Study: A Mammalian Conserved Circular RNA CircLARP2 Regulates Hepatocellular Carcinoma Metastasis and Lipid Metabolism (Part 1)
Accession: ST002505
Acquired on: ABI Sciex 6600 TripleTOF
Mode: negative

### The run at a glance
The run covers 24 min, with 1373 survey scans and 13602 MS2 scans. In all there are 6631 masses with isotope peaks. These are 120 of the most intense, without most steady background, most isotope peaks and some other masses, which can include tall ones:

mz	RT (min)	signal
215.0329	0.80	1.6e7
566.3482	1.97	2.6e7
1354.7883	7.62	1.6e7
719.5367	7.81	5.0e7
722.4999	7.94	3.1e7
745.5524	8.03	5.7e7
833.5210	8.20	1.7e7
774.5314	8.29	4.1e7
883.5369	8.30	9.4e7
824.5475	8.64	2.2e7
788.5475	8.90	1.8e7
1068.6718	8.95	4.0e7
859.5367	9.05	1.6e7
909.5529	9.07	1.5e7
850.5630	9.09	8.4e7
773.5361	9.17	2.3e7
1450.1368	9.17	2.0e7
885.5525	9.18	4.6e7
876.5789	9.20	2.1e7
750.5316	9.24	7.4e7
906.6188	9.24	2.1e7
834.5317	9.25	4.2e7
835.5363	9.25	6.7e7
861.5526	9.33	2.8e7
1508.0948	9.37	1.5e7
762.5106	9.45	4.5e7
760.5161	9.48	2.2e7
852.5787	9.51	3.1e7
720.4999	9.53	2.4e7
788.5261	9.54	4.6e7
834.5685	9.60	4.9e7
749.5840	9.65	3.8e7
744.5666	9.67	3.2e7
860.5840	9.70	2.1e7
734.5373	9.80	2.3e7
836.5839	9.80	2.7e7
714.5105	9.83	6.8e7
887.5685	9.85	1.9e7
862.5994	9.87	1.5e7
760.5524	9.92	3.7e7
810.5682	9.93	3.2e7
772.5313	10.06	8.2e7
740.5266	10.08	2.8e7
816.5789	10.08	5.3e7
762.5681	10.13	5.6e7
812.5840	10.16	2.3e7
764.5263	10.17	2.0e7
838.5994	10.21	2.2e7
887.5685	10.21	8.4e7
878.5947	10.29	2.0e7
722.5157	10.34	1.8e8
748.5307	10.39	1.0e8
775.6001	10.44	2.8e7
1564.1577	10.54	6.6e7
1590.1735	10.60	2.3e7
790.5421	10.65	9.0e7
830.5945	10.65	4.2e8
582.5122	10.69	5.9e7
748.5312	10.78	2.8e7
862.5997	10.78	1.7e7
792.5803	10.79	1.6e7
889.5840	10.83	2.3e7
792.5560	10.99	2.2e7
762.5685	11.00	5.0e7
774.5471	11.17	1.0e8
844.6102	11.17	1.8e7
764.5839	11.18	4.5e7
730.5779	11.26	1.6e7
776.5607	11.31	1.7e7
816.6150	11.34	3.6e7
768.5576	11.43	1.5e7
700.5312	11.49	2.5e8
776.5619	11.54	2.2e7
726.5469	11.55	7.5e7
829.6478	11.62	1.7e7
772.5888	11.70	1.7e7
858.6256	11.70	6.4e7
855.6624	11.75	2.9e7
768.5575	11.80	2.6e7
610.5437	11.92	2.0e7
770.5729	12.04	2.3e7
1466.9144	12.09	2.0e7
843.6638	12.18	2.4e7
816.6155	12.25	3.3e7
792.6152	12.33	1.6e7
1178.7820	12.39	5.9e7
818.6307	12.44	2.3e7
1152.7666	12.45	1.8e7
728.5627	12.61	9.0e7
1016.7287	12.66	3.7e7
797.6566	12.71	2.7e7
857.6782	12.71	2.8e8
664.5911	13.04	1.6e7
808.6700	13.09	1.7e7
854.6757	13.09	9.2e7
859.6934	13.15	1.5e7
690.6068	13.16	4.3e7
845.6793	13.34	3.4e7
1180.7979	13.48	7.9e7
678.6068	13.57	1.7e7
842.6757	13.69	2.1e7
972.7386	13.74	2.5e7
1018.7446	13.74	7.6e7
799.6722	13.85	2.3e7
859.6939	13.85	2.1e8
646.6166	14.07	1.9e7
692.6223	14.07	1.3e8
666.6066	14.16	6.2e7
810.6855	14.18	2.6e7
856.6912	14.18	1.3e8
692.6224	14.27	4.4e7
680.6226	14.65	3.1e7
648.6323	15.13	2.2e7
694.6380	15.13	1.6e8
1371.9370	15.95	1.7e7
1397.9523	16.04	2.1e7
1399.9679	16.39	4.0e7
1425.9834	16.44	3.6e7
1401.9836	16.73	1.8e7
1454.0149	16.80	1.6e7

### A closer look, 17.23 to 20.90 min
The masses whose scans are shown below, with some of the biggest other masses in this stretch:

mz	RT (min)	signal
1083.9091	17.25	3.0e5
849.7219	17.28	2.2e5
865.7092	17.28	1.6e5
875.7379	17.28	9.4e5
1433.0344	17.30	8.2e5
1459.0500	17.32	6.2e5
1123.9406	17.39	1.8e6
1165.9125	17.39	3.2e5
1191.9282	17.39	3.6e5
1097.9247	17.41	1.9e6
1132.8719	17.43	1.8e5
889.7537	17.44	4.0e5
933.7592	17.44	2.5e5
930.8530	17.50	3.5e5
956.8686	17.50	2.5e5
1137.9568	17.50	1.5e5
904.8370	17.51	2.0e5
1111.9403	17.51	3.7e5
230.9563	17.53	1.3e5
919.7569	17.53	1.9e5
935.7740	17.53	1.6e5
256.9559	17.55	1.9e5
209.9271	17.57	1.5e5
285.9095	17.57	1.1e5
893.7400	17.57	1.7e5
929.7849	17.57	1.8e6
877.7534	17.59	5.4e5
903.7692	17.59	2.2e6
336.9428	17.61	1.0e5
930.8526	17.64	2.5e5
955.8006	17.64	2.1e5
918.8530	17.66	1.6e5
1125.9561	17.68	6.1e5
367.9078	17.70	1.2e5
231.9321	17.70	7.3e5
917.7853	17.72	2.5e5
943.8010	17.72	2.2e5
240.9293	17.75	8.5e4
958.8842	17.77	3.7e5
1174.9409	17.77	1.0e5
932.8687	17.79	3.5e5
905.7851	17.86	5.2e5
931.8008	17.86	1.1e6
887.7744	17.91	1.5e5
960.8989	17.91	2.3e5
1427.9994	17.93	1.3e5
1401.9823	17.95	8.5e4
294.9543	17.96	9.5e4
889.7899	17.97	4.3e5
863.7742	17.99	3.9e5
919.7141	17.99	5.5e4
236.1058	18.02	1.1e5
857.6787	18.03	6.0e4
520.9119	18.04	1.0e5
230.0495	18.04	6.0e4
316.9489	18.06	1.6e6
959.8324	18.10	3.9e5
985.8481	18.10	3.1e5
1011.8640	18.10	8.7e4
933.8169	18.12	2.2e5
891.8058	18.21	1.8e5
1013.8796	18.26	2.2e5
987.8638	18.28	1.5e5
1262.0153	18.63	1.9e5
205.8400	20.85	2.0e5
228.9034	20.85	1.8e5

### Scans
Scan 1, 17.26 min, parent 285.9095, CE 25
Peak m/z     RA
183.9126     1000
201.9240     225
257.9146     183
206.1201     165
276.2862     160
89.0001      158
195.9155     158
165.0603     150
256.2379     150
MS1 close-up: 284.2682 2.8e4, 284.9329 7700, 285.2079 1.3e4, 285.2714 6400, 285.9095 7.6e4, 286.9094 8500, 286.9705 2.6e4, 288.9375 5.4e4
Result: Reads as inorganic or metal-containing ion. Confidence 0.80.

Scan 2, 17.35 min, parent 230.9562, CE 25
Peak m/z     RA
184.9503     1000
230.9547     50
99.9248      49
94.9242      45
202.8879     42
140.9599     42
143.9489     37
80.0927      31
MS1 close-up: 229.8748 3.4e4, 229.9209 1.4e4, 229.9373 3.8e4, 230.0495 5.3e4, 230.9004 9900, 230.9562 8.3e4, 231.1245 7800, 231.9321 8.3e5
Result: Reads as inorganic or metal-containing ion. Confidence 0.80.

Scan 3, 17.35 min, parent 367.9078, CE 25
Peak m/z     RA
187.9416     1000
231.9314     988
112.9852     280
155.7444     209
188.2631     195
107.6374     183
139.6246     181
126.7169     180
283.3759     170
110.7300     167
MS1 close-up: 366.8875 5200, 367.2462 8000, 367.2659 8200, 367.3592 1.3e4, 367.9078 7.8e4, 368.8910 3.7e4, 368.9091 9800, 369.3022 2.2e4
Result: Reads as inorganic or metal-containing ion. Confidence 0.80.

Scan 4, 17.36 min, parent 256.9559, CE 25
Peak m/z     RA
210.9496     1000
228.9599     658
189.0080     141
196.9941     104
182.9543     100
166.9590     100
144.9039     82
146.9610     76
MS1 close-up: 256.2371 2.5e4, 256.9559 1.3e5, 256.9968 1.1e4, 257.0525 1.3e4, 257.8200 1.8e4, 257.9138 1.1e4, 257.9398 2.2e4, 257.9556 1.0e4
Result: Reads as inorganic or metal-containing ion. Confidence 0.80.

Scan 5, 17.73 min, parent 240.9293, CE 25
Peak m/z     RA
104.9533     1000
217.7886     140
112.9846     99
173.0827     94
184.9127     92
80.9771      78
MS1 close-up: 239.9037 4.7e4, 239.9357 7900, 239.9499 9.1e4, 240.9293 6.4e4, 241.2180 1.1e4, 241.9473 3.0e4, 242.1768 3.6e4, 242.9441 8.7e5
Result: Reads as inorganic or metal-containing ion. Confidence 0.65.

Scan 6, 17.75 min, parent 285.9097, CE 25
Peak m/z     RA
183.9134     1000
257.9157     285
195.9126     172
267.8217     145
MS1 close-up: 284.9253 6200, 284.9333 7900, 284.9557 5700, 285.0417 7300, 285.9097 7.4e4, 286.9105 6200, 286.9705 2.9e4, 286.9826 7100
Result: Reads as inorganic or metal-containing ion. Confidence 0.80.

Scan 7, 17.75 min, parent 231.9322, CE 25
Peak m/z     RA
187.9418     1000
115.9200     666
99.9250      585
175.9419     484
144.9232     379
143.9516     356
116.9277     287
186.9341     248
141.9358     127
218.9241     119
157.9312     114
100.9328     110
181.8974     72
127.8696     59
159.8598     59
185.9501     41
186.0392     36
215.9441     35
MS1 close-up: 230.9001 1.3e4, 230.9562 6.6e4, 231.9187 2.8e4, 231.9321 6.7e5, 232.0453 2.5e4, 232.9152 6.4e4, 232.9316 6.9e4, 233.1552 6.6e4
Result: Reads as inorganic or metal-containing ion. Confidence 0.80.

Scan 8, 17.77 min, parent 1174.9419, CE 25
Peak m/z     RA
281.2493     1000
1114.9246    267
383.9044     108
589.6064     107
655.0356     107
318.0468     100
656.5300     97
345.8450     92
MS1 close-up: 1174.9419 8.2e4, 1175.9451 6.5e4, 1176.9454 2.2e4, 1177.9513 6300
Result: Ion formula C70H129NO10P-; adduct and structure open. This scan alone may not settle the call. Confidence 0.92.
Structure candidates for C69H128NO8P [M+HCOO]-, most likely first: 7% CCCCCC=CCC=CCC=CCCCCC(=O)NCCOP(=O)(O)OCC(COC=CCCCCCCCCCCCCCCCCCCCCCCCCCC)OC(=O)CCCCCCCC=CCCCCCCCC | 3% CCCCCC=CCC=CCC=CCCCCC(=O)NCCOP(=O)(O)OCC(COC=CCCCCCCCCCCCCCCCCCCCCCCCCCC)OC(=O)CCCCCCCCCC=CCCCCCC | 90% not listed
Peaks: 281.2493 C18H33O2-

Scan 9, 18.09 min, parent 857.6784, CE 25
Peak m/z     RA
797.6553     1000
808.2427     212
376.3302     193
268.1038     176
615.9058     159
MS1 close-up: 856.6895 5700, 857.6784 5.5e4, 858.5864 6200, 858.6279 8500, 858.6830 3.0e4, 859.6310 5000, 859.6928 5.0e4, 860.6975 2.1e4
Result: Probably SM 41:2;O2, C46H91N2O6P, as [M+CH3COO]-. Confidence 0.81.
Peaks: 797.6553 C46H90N2O6P- (loss of C2H4O2)

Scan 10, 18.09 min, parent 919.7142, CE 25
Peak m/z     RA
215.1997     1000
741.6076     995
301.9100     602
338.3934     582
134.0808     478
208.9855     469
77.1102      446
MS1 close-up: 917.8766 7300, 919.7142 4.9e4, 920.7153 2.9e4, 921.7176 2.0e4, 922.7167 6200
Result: Best ion formula, uncertain: C50H100N2O10P-. This ion alone may not settle the call.

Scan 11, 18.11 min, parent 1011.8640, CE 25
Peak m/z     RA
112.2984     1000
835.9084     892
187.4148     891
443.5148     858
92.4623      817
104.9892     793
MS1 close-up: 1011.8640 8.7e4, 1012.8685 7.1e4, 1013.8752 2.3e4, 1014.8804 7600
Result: Best ion formula, uncertain: C64H115O8-. This scan alone may not settle the call. Some main peaks are unassigned, so the spectrum may be mixed.

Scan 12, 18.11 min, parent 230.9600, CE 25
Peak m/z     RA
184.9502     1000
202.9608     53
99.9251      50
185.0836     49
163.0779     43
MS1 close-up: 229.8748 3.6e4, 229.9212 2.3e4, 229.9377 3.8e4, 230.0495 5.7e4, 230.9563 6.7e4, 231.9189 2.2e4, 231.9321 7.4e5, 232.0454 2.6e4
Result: Reads as inorganic or metal-containing ion. Confidence 0.65.

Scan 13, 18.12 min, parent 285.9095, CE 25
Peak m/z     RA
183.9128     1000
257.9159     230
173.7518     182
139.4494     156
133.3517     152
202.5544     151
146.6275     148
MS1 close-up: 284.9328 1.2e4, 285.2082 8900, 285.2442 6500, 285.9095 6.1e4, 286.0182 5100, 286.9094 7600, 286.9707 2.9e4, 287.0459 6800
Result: Reads as inorganic or metal-containing ion. This scan alone may not settle the call. Confidence 0.78.

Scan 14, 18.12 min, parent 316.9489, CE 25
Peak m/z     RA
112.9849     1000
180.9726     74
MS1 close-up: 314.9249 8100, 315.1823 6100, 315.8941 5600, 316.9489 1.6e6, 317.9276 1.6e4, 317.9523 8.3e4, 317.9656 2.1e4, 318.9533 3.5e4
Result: Reads as salt cluster ion (C5HO6F6Na2-). Confidence 0.95.

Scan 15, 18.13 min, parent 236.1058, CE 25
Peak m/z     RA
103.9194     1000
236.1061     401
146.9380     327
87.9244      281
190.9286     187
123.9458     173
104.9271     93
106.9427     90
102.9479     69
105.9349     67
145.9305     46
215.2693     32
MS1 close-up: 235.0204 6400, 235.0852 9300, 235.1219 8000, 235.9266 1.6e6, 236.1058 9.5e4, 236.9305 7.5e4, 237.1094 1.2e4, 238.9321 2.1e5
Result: Reads as inorganic or metal-containing ion. Confidence 0.80. The spectrum may be mixed.

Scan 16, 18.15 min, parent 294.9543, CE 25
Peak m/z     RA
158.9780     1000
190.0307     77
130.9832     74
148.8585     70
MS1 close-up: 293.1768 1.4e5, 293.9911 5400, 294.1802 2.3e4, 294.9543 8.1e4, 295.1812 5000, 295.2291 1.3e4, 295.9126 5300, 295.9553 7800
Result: Reads as inorganic or metal-containing ion. Confidence 0.65.

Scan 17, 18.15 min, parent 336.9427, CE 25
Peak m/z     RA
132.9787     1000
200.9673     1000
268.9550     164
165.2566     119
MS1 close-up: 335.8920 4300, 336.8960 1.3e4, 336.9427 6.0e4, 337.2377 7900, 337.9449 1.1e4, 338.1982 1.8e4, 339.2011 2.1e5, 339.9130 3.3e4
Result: Reads as inorganic or metal-containing ion. Confidence 0.80.

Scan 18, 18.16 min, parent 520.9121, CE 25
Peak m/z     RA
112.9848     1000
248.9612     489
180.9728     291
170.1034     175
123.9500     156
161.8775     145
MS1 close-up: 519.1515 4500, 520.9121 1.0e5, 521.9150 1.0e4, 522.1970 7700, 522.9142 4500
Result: Reads as inorganic or metal-containing ion. Confidence 0.80.

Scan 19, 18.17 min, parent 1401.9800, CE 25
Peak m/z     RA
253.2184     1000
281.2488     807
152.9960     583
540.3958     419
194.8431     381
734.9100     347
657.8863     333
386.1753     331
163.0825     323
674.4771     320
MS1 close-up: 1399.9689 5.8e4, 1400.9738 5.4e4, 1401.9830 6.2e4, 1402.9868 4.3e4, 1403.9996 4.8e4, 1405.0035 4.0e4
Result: A weak lead: CL 68:4, C77H142O17P2, [M-H]-. The selected precursor is its M+2 isotope peak. Confidence 0.52.

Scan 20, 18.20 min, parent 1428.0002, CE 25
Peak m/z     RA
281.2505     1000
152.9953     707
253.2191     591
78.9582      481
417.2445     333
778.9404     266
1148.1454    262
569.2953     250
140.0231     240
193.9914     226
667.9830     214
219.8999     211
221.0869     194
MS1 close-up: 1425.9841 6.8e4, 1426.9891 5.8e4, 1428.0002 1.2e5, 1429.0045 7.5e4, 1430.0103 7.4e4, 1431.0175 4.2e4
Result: Best ion formula, uncertain: C79H145O17P2-. This scan alone may not settle the call.

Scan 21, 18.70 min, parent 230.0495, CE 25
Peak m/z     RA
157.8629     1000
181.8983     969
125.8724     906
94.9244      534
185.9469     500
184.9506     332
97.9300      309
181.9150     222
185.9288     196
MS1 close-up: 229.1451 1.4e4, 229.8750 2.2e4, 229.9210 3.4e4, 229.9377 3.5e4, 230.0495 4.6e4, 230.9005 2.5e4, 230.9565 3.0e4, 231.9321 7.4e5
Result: Reads as inorganic or metal-containing ion. Confidence 0.80. The spectrum may be mixed.

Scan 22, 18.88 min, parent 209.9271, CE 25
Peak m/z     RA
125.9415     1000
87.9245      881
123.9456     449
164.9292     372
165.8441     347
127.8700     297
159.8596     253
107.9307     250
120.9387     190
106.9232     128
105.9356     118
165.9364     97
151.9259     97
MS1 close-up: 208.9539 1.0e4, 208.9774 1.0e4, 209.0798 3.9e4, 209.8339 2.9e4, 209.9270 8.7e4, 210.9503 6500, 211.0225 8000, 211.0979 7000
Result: Reads as inorganic or metal-containing ion. Confidence 0.80.

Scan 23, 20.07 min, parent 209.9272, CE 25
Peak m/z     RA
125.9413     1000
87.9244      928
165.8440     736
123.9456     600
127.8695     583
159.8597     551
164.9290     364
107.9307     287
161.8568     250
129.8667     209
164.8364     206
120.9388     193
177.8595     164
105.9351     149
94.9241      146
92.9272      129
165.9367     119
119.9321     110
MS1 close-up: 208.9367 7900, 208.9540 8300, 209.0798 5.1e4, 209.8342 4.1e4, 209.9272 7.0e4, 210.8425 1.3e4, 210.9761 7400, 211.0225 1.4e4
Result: Reads as inorganic or metal-containing ion. Confidence 0.80.

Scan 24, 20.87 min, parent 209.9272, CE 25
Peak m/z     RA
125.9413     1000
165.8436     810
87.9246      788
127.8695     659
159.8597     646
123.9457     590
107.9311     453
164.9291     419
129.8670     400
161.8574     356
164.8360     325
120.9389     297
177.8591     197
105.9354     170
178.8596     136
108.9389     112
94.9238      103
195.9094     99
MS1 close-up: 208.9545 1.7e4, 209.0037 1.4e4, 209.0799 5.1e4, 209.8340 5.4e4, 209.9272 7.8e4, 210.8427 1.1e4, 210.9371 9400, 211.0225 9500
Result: Reads as inorganic or metal-containing ion. Confidence 0.80.

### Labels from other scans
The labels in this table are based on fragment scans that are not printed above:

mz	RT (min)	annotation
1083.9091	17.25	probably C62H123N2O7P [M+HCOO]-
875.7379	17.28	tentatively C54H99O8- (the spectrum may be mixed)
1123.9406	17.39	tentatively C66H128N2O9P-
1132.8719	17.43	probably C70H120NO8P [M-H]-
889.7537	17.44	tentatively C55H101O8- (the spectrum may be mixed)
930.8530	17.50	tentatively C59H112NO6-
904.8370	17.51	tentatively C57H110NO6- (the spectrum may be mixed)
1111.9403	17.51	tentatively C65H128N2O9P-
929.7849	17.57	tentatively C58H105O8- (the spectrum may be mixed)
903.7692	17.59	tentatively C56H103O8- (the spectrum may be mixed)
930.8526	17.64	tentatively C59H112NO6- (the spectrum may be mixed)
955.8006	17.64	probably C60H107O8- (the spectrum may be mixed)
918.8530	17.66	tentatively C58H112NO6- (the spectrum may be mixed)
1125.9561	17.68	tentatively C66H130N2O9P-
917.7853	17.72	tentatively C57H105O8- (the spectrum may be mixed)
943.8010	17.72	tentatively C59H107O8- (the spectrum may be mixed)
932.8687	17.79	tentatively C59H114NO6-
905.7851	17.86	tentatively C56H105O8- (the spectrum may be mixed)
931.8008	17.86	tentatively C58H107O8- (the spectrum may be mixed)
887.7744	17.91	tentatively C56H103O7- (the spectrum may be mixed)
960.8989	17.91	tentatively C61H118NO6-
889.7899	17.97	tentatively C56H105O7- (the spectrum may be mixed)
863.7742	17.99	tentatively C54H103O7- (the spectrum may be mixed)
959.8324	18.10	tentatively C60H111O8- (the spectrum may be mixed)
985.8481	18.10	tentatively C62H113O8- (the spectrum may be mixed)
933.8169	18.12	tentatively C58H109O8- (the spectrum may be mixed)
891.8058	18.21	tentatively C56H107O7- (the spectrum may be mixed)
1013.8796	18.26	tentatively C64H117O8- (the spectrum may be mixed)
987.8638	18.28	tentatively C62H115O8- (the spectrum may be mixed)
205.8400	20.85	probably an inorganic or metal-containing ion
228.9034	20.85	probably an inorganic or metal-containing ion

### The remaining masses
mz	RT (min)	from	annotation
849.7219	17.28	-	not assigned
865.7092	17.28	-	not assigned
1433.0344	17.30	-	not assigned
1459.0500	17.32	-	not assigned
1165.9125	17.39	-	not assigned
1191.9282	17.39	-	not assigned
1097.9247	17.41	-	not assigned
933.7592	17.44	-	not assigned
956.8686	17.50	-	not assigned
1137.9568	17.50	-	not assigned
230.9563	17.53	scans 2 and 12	probably an inorganic or metal-containing ion
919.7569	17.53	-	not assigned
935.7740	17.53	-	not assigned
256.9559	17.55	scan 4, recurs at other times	probably an inorganic or metal-containing ion (perhaps background, or a peak's tail)
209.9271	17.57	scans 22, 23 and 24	probably an inorganic or metal-containing ion
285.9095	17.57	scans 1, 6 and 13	probably an inorganic or metal-containing ion
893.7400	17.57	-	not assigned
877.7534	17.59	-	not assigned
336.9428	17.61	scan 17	probably an inorganic or metal-containing ion
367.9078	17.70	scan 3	probably an inorganic or metal-containing ion
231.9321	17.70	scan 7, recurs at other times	probably an inorganic or metal-containing ion (perhaps background, or a peak's tail)
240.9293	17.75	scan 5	probably an inorganic or metal-containing ion
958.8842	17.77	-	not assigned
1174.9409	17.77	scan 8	probably C70H129NO10P-
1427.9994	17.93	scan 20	tentatively C79H145O17P2-
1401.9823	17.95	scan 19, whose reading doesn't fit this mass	not assigned
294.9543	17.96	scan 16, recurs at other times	probably an inorganic or metal-containing ion (perhaps background, or a peak's tail)
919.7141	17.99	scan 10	tentatively C50H100N2O10P-
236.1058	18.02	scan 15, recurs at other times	probably an inorganic or metal-containing ion (perhaps background, or a peak's tail)
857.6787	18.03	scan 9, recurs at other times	likely SM 41:2;O2, C46H91N2O6P [M+CH3COO]- (perhaps background, or a peak's tail)
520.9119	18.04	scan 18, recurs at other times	probably an inorganic or metal-containing ion (perhaps background, or a peak's tail)
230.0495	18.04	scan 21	probably an inorganic or metal-containing ion
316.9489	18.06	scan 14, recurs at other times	probably a salt cluster ion (perhaps background, or a peak's tail)
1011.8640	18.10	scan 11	tentatively C64H115O8- (the spectrum may be mixed)
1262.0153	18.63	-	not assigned